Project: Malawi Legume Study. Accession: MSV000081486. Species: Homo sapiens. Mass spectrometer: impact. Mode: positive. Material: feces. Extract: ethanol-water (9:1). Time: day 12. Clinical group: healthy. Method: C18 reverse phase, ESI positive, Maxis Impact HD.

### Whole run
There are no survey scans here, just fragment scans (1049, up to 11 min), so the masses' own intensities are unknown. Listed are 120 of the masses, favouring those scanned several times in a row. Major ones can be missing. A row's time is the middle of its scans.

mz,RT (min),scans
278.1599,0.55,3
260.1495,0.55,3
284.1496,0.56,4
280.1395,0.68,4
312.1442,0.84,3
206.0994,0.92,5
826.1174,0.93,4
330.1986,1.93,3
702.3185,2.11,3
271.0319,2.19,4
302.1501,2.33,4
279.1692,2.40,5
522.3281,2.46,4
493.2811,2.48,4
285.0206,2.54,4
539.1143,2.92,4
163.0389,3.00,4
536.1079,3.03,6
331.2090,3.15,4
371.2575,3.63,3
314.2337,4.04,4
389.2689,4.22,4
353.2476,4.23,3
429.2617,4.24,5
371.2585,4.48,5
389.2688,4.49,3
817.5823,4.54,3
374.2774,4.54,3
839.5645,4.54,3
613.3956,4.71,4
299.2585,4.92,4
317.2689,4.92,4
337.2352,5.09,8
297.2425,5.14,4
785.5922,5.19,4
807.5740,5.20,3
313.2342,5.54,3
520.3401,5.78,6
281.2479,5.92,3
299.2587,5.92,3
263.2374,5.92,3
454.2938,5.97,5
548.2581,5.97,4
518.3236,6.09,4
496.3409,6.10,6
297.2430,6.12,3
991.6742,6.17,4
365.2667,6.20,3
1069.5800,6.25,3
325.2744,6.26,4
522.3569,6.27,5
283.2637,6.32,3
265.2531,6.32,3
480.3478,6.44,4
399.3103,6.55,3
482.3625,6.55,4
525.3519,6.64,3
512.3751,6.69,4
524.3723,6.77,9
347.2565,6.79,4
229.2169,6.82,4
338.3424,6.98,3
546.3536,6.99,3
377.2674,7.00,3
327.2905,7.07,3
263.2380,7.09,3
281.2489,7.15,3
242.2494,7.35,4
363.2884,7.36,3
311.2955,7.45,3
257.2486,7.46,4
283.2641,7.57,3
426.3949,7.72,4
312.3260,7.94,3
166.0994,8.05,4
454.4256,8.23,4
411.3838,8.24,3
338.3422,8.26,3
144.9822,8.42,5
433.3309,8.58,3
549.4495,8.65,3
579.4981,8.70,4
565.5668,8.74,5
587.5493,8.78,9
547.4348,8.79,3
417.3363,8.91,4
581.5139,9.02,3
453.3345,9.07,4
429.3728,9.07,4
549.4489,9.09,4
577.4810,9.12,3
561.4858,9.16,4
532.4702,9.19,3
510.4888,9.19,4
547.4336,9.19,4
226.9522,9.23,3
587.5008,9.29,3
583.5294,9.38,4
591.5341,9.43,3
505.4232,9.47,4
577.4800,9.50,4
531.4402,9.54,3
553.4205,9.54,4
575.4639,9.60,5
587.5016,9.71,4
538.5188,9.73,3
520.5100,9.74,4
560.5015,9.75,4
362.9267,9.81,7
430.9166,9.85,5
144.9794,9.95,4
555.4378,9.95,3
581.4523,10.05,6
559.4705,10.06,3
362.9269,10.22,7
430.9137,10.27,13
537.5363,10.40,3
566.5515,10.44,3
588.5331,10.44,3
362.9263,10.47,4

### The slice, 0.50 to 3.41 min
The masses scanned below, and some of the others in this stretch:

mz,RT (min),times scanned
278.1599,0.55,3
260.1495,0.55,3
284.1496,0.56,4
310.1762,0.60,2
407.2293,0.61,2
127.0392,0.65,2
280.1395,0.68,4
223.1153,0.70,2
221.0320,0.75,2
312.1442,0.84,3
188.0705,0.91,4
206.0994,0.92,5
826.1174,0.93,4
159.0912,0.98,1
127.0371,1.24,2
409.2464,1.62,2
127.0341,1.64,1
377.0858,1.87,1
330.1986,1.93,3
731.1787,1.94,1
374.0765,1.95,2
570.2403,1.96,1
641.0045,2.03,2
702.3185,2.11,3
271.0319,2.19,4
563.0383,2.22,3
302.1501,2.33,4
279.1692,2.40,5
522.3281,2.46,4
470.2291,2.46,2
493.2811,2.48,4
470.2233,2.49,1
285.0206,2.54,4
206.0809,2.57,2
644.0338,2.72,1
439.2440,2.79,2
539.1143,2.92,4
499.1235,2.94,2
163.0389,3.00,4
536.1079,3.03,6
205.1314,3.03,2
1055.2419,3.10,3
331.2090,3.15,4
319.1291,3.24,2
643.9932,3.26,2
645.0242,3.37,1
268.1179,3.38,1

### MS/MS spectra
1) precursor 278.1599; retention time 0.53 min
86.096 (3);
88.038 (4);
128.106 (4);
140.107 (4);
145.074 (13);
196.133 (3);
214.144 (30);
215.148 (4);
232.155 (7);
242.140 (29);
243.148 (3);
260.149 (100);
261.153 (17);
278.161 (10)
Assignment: Level 3: related to the [M+H]+ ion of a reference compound, CC(C)CC(NC(C=O)C(O)C(O)C(O)CO)C(=O)O, with -O (-15.9949 Da). 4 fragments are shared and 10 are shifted. Likely C12H23NO6, observed as [M+H]+. The scaffold is a hypothesis.
Peak formulas, by exact mass: m/z 86.096 C5H12N+ | m/z 128.106 C7H14NO+ | m/z 140.107 C8H14NO+ | m/z 196.133 C11H18NO2+ | m/z 214.144 C11H20NO3+ (CH2O2 + H2O lost) | m/z 232.155 C11H22NO4+ (CH2O2 lost) | m/z 242.140 C12H20NO4+ (2 H2O lost) | m/z 260.149 C12H22NO5+ (H2O lost) | m/z 278.161 precursor

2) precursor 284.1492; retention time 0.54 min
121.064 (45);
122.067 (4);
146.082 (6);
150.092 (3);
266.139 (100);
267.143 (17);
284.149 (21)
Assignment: Likely formula C14H21NO5 ([M+H]+, ion C14H22NO5+). Confidence 0.91.
Peak formulas, by exact mass: m/z 121.064 C8H9O+ | m/z 146.082 C6H12NO3+ | m/z 266.139 C14H20NO4+ (H2O lost) | m/z 284.149 precursor

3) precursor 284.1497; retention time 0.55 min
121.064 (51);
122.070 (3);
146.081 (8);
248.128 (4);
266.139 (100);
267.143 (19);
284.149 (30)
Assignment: Likely formula C14H21NO5 ([M+H]+, ion C14H22NO5+). Confidence 0.91.
Peak formulas, by exact mass: m/z 121.064 C8H9O+ | m/z 146.081 C6H12NO3+ | m/z 266.139 C14H20NO4+ (H2O lost)

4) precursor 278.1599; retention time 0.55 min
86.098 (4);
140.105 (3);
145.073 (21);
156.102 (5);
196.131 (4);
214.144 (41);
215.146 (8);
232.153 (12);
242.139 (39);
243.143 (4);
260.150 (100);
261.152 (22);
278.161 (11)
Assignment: Likely formula C12H23NO6 ([M+H]+, ion C12H24NO6+). Confidence 0.98.
Peak formulas, by exact mass: m/z 156.102 C8H14NO2+ | m/z 214.144 C11H20NO3+ (CH2O2 + H2O lost) | m/z 232.153 C11H22NO4+ (CH2O2 lost) | m/z 242.139 C12H20NO4+ (2 H2O lost) | m/z 260.150 C12H22NO5+ (H2O lost) | m/z 278.161 precursor

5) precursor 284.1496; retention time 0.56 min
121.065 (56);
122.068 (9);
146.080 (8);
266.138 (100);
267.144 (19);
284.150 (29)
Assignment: Likely formula C14H21NO5 ([M+H]+, ion C14H22NO5+). Confidence 0.91.
Peak formulas, by exact mass: m/z 121.065 C8H9O+ | m/z 146.080 C6H12NO3+ | m/z 266.138 C14H20NO4+ (H2O lost) | m/z 284.150 precursor

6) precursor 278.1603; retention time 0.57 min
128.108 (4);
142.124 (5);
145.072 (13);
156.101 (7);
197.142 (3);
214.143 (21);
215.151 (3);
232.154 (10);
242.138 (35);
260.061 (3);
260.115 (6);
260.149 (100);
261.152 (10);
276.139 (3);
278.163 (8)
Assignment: Likely formula C12H23NO6 ([M+H]+, ion C12H24NO6+). Confidence 0.97.
Peak formulas, by exact mass: m/z 142.124 C8H16NO+ | m/z 156.101 C8H14NO2+ | m/z 214.143 C11H20NO3+ (CH2O2 + H2O lost) | m/z 232.154 C11H22NO4+ (CH2O2 lost) | m/z 242.138 C12H20NO4+ (2 H2O lost) | m/z 260.149 C12H22NO5+ (H2O lost) | m/z 278.163 precursor

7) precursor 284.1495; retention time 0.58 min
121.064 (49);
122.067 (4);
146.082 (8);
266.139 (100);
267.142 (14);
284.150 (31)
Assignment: Likely formula C14H21NO5 ([M+H]+, ion C14H22NO5+). Confidence 0.91.
Peak formulas, by exact mass: m/z 121.064 C8H9O+ | m/z 146.082 C6H12NO3+ | m/z 266.139 C14H20NO4+ (H2O lost) | m/z 284.150 precursor

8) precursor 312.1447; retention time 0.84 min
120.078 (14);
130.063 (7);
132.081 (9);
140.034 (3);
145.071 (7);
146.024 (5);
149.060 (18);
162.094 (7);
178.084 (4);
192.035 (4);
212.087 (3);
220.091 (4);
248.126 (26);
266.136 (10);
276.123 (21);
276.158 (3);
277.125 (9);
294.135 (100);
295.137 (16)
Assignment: Likely formula C15H21NO6 ([M+H]+, ion C15H22NO6+). Confidence 0.96.
Candidates for C15H21NO6 [M+H]+, with the chance of each: CC1OC(O)(CNC(Cc2ccccc2)C(=O)O)C(O)C1O (in silico) 0.14 | CC1OC(O)C(NC(Cc2ccccc2)C(=O)O)C(O)C1O (in silico) 0.03 | something else 0.83
Peak formulas, by exact mass: m/z 132.081 C9H10N+ | m/z 149.060 C9H9O2+ | m/z 276.123 C15H18NO4+ (2 H2O lost) | m/z 294.135 C15H20NO5+ (H2O lost)

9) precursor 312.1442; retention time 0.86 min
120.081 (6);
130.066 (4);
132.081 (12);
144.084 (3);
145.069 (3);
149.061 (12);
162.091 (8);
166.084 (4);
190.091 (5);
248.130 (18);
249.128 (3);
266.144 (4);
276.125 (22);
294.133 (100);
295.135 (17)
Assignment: Likely formula C15H21NO6 ([M+H]+, ion C15H22NO6+). Confidence 0.96.
Candidates for C15H21NO6 [M+H]+, with the chance of each: CC1OC(O)(CNC(Cc2ccccc2)C(=O)O)C(O)C1O (in silico) 0.14 | CC1OC(O)C(NC(Cc2ccccc2)C(=O)O)C(O)C1O (in silico) 0.03 | something else 0.83
Peak formulas, by exact mass: m/z 120.081 C8H10N+ | m/z 130.066 C9H8N+ | m/z 132.081 C9H10N+ | m/z 149.061 C9H9O2+ | m/z 162.091 C10H12NO+ | m/z 248.130 C14H18NO3+ (CH2O2 + H2O lost) | m/z 276.125 C15H18NO4+ (2 H2O lost) | m/z 294.133 C15H20NO5+ (H2O lost)

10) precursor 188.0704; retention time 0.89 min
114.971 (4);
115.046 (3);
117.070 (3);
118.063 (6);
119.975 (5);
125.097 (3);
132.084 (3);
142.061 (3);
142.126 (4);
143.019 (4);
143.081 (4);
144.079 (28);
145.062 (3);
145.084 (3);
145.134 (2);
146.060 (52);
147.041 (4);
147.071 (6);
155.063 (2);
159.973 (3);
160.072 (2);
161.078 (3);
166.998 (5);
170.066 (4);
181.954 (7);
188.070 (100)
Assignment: Composition C11H10NO2+; not identified further. Confidence 0.98.
Peak formulas, by exact mass: m/z 117.070 C9H9+ (C2HNO2 lost) | m/z 146.060 C9H8NO+ (C2H2O lost) | m/z 188.070 precursor

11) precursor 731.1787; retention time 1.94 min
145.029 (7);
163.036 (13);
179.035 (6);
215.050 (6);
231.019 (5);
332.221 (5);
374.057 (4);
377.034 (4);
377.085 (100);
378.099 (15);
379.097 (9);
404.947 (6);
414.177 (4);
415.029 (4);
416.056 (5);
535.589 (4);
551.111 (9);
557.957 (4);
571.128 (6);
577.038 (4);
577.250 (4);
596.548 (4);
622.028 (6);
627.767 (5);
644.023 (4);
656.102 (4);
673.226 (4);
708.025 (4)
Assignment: Ion formula probably C32H36NaO18+. Confidence 0.60.
Peak formulas, by exact mass: m/z 145.029 C9H5O2+ | m/z 163.036 C7H8NaO3+ | m/z 179.035 C9H7O4+

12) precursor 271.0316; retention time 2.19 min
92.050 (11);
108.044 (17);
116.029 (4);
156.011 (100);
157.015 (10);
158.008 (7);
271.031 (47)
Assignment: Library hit: sulfamethizole; C9H10N4O2S2; [M+H]+; Cc1nnc(NS(=O)(=O)c2ccc(N)cc2)s1. Stereochemistry is not determined.
Peak formulas, by exact mass: m/z 92.050 C6H6N+ (*c1ccc(N)cc1) | m/z 108.044 C6H6NO+ | m/z 156.011 C6H6NO2S+ (*S(=O)(=O)c1ccc(N)cc1) | m/z 271.031 precursor

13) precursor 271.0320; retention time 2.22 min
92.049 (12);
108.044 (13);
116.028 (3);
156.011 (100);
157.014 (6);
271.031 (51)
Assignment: [M+H]+ of sulfamethizole (C9H10N4O2S2); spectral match. Cc1nnc(NS(=O)(=O)c2ccc(N)cc2)s1.
Peak formulas, by exact mass: m/z 92.049 C6H6N+ (*c1ccc(N)cc1) | m/z 108.044 C6H6NO+ | m/z 116.028 C3H6N3S+ | m/z 156.011 C6H6NO2S+ (*S(=O)(=O)c1ccc(N)cc1) | m/z 271.031 precursor

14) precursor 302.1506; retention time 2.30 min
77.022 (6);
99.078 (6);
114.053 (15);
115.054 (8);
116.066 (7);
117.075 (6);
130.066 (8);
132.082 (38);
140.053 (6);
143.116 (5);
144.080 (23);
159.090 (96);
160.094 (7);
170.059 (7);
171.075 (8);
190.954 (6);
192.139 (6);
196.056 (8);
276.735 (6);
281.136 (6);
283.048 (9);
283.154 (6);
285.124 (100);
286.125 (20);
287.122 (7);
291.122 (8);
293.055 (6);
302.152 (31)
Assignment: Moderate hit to trp-pro, NC(Cc1c[nH]c2ccccc12)C(=O)N1CCCC1C(=O)O; C16H19N3O3 as [M+H]+. The formula is firmer than the structure.
Peak formulas, by exact mass: m/z 132.082 C9H10N+ | m/z 144.080 C10H10N+ | m/z 285.124 C16H17N2O3+ (NH3 lost) | m/z 302.152 precursor

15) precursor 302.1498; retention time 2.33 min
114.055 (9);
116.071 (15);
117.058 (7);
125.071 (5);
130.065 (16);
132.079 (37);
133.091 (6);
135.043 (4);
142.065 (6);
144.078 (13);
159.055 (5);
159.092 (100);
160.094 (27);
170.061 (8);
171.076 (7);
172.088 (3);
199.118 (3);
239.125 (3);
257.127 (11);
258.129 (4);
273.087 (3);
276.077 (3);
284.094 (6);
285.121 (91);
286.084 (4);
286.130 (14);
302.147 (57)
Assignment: Formula C16H19N3O3, ion [M+H]+. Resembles trp-pro (NC(Cc1c[nH]c2ccccc12)C(=O)N1CCCC1C(=O)O) but not peak for peak; possibly an isomer. Belongs to Carboxylic acids and derivatives.
Peak formulas, by exact mass: m/z 159.092 C10H11N2+ | m/z 170.061 C11H8NO+ | m/z 257.127 C15H17N2O2+ (CH3NO lost) | m/z 285.121 C16H17N2O3+ (NH3 lost) | m/z 302.147 precursor

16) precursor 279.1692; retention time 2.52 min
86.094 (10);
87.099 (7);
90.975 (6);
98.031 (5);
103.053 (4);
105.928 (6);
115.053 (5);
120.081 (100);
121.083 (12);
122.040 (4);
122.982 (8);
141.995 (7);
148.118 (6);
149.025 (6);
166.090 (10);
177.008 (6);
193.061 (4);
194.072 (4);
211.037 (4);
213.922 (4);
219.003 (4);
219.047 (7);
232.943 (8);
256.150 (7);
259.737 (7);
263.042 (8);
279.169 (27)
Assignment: Likely formula C15H22N2O3 ([M+H]+, ion C15H23N2O3+). Confidence 0.90. Class: Carboxylic acids and derivatives.
Peak formulas, by exact mass: m/z 115.053 C9H7+ | m/z 120.081 C8H10N+ | m/z 279.169 precursor

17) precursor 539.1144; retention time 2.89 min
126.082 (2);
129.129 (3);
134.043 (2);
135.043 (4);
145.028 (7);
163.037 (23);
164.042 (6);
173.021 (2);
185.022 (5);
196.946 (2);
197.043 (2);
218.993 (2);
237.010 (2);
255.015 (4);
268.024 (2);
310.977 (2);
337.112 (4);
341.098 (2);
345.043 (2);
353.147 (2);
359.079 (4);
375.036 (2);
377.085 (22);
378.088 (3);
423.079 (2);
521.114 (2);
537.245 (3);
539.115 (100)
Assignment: [M+Na]+ of C25H24O12: Isochlorogenic acid A, O=C(C=Cc1ccc(O)c(O)c1)OC1CC(O)(C(=O)O)CC(OC(=O)C=Cc2ccc(O)c(O)c2)C1O, or an isomer much like it. Confidence 0.94.
Peak formulas, by exact mass: m/z 135.043 C6H8NaO2+ | m/z 145.028 C9H5O2+ | m/z 163.037 C7H8NaO3+ | m/z 173.021 C8H6NaO3+ | m/z 185.022 C9H6NaO3+ | m/z 197.043 C7H10NaO5+ | m/z 255.015 C10H7O8+ | m/z 341.098 C17H18NaO6+ | m/z 359.079 C18H15O8+ | m/z 375.036 C17H11O10+ | m/z 539.115 precursor

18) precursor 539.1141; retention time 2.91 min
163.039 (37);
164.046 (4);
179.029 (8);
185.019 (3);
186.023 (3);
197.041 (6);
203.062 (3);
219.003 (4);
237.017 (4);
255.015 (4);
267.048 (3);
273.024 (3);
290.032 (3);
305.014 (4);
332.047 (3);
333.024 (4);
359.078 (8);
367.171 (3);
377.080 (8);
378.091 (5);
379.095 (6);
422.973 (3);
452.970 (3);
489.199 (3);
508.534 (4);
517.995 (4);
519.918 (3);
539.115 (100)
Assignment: [M+Na]+ of C25H24O12: Isochlorogenic acid A, O=C(C=Cc1ccc(O)c(O)c1)OC1CC(O)(C(=O)O)CC(OC(=O)C=Cc2ccc(O)c(O)c2)C1O, or an isomer much like it. Confidence 0.96.
Peak formulas, by exact mass: m/z 163.039 C9H7O3+ | m/z 197.041 C7H10NaO5+ | m/z 255.015 C10H7O8+ | m/z 273.024 C10H9O9+ | m/z 305.014 C10H9O11+ | m/z 359.078 C18H15O8+ | m/z 539.115 precursor

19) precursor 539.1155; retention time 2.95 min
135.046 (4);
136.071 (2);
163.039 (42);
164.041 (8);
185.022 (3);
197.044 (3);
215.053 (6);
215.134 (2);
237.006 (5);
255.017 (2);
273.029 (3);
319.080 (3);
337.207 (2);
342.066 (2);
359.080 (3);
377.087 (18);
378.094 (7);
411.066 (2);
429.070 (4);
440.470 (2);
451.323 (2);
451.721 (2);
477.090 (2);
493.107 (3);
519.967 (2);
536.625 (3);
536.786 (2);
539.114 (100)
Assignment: [M+Na]+ of C25H24O12: Isochlorogenic acid A, O=C(C=Cc1ccc(O)c(O)c1)OC1CC(O)(C(=O)O)CC(OC(=O)C=Cc2ccc(O)c(O)c2)C1O, or an isomer much like it. Confidence 0.93.
Candidates for C25H24O12 [M+Na]+, with the chance of each: Isochlorogenic acid A, O=C(C=Cc1ccc(O)c(O)c1)OC1CC(O)(C(=O)O)CC(OC(=O)C=Cc2ccc(O)c(O)c2)C1O 0.27 | O=C(C=Cc1ccc(O)c(O)c1)OC1CC(OC(=O)C=Cc2ccc(O)c(O)c2)C(O)C(O)(C(=O)O)C1 0.12 | 1,4-Dicaffeoylquinic acid, O=C(C=Cc1ccc(O)c(O)c1)OC1C(O)CC(OC(=O)C=Cc2ccc(O)c(O)c2)(C(=O)O)CC1O 0.09 | O=C(C=Cc1ccc(O)c(O)c1)OC1CCC(OC(=O)C=Cc2ccc(O)c(O)c2)(C(=O)O)C(O)C1O 0.06 | O=C(C=Cc1ccc(O)c(O)c1)OC1CC(O)(C(=O)O)CC(O)C1OC(=O)C=Cc1cccc(O)c1O 0.05 | something else 0.41
Peak formulas, by exact mass: m/z 163.039 C9H7O3+ | m/z 197.044 C9H9O5+ | m/z 215.053 C7H12NaO6+ | m/z 411.066 C19H16NaO9+ | m/z 493.107 C24H22NaO10+ (CH2O2 lost) | m/z 539.114 precursor

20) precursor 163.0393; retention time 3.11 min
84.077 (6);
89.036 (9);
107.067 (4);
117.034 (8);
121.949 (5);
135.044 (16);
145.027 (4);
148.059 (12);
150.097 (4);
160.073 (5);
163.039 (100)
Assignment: Likely formula C9H6O3 ([M+H]+, ion C9H7O3+).

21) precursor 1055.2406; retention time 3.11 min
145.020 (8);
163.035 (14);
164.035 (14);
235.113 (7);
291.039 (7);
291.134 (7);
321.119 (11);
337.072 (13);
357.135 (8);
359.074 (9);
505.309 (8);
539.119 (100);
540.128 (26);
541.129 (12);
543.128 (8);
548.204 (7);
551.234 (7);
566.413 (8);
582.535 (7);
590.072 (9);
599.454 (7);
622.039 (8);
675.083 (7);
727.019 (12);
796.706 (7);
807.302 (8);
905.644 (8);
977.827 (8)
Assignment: Composition C50H48NaO24+; not identified further. Another ion of the same compound would help confirm this. Some main peaks are unassigned, so the spectrum may be mixed.

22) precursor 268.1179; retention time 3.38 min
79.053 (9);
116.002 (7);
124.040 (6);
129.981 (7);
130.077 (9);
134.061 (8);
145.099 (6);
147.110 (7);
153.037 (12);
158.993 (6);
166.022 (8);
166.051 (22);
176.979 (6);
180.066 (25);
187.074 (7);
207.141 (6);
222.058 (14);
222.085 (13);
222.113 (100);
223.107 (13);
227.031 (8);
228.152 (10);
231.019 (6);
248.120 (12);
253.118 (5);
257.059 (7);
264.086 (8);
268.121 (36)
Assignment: Likely formula C13H17NO5 ([M+H]+, ion C13H18NO5+). Confidence 0.85.
Peak formulas, by exact mass: m/z 79.053 C6H7+ | m/z 124.040 C6H6NO2+ | m/z 134.061 C8H8NO+ | m/z 180.066 C9H10NO3+ (C4H8O2 lost) | m/z 222.113 C12H16NO3+ (CH2O2 lost) | m/z 268.121 precursor

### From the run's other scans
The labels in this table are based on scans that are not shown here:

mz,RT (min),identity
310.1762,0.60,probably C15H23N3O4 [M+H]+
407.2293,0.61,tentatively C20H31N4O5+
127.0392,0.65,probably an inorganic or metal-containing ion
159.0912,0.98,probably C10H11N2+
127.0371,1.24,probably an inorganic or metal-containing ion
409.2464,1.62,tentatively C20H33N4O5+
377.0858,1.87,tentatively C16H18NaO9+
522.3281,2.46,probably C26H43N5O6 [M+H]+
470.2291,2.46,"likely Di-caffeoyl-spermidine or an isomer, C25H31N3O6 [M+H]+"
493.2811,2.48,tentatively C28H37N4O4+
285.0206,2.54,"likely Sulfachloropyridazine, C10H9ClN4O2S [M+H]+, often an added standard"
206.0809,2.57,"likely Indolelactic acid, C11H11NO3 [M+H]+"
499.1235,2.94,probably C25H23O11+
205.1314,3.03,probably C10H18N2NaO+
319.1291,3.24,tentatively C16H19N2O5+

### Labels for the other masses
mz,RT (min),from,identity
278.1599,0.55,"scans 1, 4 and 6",probably C12H23NO6 [M+H]+
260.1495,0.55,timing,probably [M+H-H2O]+ of the molecule that gives 278.1599 (C12H23NO6)
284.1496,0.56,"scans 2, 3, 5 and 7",probably C14H21NO5 [M+H]+
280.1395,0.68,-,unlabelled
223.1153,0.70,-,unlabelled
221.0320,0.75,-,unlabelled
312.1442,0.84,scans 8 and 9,probably C15H21NO6 [M+H]+
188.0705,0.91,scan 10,C11H10NO2+
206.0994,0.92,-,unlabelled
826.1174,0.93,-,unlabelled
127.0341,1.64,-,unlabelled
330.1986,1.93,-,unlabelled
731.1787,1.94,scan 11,tentatively C32H36NaO18+
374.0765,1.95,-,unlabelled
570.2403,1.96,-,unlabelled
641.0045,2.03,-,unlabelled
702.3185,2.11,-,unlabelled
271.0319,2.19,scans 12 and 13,"putatively sulfamethizole, C9H10N4O2S2 [M+H]+, often an added standard"
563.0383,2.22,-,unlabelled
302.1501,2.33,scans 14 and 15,"tentatively trp-pro or an isomer, C16H19N3O3 [M+H]+"
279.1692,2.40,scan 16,probably C15H22N2O3 [M+H]+
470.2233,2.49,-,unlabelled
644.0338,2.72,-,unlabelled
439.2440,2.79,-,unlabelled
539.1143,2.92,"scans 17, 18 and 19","Isochlorogenic acid A or an isomer, C25H24O12 [M+Na]+"
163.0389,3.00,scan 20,probably C9H6O3 [M+H]+
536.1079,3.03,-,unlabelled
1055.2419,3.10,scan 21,probably C50H48NaO24+ (the spectrum may be mixed)
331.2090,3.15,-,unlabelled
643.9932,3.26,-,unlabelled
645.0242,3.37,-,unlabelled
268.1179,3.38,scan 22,probably C13H17NO5 [M+H]+

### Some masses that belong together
- At 0.55 min, 2 masses probably come from one molecule, C12H23NO6: 278.1599 [M+H]+ and 260.1495 [M+H-H2O]+.